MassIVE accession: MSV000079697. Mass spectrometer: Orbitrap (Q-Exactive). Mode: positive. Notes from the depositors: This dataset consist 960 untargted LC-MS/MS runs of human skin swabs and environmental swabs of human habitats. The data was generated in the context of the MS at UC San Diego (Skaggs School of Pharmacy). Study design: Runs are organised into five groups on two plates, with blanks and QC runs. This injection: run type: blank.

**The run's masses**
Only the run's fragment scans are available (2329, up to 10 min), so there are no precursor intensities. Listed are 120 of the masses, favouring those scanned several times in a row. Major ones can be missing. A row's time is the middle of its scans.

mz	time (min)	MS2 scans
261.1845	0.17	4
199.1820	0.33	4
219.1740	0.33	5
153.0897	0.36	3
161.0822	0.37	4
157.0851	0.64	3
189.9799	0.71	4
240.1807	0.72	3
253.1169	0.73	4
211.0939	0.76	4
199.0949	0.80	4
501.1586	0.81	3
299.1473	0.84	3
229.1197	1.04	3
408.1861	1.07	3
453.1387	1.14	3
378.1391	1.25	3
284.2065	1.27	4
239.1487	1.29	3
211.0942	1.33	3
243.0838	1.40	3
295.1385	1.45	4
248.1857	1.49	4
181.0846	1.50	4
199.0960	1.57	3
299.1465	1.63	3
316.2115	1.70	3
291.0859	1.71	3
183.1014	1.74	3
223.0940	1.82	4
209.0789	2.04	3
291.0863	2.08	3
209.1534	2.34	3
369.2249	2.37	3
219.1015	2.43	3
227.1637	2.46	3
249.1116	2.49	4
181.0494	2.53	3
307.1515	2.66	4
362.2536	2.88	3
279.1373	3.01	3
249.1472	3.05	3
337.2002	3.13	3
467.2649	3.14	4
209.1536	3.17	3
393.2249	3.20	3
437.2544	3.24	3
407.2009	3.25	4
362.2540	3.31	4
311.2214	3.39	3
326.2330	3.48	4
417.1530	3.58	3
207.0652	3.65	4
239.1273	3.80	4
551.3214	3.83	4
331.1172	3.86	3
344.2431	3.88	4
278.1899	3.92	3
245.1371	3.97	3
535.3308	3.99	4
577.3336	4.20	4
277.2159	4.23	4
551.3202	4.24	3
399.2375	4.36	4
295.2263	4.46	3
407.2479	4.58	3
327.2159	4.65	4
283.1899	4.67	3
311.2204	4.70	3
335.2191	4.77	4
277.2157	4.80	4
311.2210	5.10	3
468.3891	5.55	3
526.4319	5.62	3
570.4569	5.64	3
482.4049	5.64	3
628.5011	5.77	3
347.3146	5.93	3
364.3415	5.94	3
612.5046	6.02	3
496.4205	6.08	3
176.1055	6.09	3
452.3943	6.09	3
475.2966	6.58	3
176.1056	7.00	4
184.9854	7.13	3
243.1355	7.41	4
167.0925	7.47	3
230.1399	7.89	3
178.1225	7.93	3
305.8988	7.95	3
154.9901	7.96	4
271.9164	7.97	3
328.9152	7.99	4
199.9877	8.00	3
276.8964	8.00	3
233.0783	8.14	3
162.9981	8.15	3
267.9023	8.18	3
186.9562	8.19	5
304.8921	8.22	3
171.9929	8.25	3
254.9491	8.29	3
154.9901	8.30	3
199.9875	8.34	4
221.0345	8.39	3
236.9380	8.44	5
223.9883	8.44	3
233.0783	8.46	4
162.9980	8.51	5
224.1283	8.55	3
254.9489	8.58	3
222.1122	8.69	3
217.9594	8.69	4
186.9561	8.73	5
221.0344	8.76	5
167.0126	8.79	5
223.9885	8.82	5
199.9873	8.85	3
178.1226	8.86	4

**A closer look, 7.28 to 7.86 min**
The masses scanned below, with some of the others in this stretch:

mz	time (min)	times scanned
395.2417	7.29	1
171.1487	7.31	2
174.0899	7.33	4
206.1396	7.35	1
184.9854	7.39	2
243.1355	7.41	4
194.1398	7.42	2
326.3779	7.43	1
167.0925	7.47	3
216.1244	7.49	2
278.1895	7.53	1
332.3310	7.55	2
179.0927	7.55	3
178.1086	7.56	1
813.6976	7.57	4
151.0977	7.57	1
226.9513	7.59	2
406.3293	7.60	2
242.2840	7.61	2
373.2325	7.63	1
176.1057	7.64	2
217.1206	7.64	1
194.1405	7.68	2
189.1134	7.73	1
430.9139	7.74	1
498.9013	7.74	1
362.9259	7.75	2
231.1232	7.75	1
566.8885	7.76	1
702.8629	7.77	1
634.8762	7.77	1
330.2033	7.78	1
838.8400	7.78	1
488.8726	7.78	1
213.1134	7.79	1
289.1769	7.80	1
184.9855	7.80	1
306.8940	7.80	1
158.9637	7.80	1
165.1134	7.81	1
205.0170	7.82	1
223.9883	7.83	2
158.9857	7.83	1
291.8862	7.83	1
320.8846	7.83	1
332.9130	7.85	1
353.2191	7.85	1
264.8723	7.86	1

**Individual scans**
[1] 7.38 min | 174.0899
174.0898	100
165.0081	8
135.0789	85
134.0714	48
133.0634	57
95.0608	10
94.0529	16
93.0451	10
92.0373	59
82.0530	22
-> Fragments with one fitting formula: 134.0714 C7H8N3+, 95.0608 C5H7N2+. Formula: undetermined. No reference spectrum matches.

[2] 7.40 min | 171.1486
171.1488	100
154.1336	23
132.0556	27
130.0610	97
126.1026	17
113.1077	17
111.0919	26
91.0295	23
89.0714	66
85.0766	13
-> Ion formula probably C9H19N2O+. This scan alone may not settle the call.

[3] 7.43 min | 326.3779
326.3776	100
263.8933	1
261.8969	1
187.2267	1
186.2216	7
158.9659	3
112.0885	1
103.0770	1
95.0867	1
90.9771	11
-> Ion formula probably C22H48N+.

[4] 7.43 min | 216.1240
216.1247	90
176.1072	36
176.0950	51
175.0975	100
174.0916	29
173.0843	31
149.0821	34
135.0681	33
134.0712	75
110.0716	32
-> Ion formula C11H14N5+; adduct and structure open. This scan alone may not settle the call.

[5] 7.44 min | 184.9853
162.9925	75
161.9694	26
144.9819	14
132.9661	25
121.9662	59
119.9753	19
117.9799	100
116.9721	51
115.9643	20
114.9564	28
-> Likely inorganic or metal-containing ion.

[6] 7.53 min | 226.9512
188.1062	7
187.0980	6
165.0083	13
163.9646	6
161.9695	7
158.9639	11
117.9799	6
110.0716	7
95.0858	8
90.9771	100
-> Likely salt cluster ion. This scan alone may not settle the call.

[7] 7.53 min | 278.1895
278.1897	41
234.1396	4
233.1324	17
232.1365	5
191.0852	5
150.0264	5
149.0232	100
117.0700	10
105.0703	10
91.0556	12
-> Ion formula C20H24N+; adduct and structure open. Much of the strong signal is not assigned to this ion.

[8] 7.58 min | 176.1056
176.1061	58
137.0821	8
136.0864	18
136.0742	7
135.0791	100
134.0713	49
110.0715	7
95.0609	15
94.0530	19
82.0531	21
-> Fragments with one fitting formula: 137.0821 C6H9N4+, 136.0864 C7H10N3+, 134.0713 C7H8N3+, 110.0715 C5H8N3+. Formula: undetermined. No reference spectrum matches.

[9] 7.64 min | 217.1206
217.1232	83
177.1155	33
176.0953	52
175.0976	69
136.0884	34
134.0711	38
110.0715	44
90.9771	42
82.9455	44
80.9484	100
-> Fragments with one fitting formula: 134.0711 C7H8N3+, 110.0715 C5H8N3+. Possible markers: 110.0715 (histidine immonium). Formula: undetermined. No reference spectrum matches.

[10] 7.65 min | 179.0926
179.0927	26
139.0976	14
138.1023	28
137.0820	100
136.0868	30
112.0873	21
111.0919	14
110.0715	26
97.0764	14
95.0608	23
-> Ion formula probably C8H11N4O+.
Peak assignments: 95.0608 = C5H7N2+ (loss of C3H4N2O); 97.0764 = C5H9N2+ (loss of C3H2N2O); 110.0715 = C5H8N3+ (loss of C3H3NO); 111.0919 = C6H11N2+ (loss of C2N2O); 112.0873 = C5H10N3+ (loss of C3HNO); 136.0868 = C7H10N3+ (loss of HNCO); 137.0820 = C6H9N4+ (loss of C2H2O); 179.0927 = precursor

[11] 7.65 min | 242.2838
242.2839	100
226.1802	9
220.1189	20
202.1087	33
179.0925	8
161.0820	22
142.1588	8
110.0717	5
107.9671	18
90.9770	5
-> Ion formula probably C16H36N+.

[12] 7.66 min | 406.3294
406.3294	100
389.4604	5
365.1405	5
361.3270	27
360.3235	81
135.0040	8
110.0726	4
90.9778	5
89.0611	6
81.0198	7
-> Ion formula probably C23H45NNaO3+. This scan alone may not settle the call.
Peak assignments: 360.3235 = C22H43NNaO+ (loss of CH2O2); 406.3294 = precursor

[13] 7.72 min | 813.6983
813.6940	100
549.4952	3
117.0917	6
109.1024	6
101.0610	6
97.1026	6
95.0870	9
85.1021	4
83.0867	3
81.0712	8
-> Fragments with one fitting formula: 117.0917 C6H13O2+. Formula: undetermined. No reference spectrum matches.

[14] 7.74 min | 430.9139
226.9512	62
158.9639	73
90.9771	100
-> Likely salt cluster ion.

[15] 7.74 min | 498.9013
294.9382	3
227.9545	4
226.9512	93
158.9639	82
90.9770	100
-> Likely salt cluster ion.

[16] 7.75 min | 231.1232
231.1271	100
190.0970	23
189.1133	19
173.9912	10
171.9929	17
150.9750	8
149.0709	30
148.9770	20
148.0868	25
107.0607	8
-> Mass differences fit C2H2O to 189.1133. Candidate ion formulas, none certain: C12H15N4O+ 0.53. The first would be C12H14N4O as [M+H]+. If C12H15N4O+: assigned ions: 190.0970 C10H12N3O+, 189.1133 C10H13N4+, 149.0709 C8H9N2O+, 148.0868 C8H10N3+, 107.0607 C6H7N2+. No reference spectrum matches.

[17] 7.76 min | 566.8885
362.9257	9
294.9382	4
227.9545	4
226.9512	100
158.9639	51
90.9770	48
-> Likely salt cluster ion.

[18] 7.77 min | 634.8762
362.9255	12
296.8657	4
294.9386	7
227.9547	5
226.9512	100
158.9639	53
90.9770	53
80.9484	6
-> Likely salt cluster ion.

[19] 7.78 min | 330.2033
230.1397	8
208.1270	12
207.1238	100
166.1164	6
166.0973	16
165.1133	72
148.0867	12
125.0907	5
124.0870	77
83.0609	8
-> Fragments with one fitting formula: 166.0973 C8H12N3O+, 124.0870 C6H10N3+, 83.0609 C4H7N2+. Formula: undetermined. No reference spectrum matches.

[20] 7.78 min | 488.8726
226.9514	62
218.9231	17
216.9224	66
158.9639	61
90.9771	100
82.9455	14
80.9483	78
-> Likely inorganic or metal-containing ion.

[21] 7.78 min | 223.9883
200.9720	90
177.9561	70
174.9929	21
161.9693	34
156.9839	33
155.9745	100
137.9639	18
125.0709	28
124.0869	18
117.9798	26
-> Likely inorganic or metal-containing ion.

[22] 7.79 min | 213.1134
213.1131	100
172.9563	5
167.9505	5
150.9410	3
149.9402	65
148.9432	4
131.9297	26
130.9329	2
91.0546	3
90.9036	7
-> Likely inorganic or metal-containing ion.

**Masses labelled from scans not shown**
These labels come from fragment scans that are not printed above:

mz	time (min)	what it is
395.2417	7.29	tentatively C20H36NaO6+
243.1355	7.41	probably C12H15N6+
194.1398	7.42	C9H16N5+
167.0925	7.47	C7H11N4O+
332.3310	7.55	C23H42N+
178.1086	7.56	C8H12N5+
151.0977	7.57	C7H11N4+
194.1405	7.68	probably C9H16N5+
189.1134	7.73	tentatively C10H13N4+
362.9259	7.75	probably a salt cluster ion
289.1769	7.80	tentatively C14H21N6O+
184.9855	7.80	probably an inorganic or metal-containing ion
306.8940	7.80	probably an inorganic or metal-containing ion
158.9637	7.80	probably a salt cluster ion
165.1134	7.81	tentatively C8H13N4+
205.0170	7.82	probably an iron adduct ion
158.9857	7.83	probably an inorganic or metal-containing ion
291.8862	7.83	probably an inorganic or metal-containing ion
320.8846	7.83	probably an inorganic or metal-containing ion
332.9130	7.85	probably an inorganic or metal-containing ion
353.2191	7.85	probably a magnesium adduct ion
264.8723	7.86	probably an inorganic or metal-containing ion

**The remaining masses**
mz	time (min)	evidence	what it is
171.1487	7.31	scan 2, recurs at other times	tentatively C9H19N2O+ (perhaps background, or a peak's tail)
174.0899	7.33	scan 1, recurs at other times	unlabelled (perhaps background, or a peak's tail)
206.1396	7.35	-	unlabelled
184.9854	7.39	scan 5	probably an inorganic or metal-containing ion
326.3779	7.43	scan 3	tentatively C22H48N+
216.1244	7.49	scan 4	probably C11H14N5+
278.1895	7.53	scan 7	probably C20H24N+ (the spectrum may be mixed)
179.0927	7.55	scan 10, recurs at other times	tentatively C8H11N4O+ (perhaps background, or a peak's tail)
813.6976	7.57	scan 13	unlabelled
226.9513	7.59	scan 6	probably a salt cluster ion
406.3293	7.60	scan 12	tentatively C23H45NNaO3+
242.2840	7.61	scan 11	tentatively C16H36N+
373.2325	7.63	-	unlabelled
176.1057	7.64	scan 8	unlabelled
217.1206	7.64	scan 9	unlabelled
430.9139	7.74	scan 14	probably a salt cluster ion
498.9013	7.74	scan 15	probably a salt cluster ion
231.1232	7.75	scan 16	unlabelled
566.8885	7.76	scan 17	probably a salt cluster ion
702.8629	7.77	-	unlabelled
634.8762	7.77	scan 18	probably a salt cluster ion
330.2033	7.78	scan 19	unlabelled
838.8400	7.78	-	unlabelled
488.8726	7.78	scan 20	probably an inorganic or metal-containing ion
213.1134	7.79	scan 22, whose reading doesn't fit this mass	unlabelled
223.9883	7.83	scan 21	probably an inorganic or metal-containing ion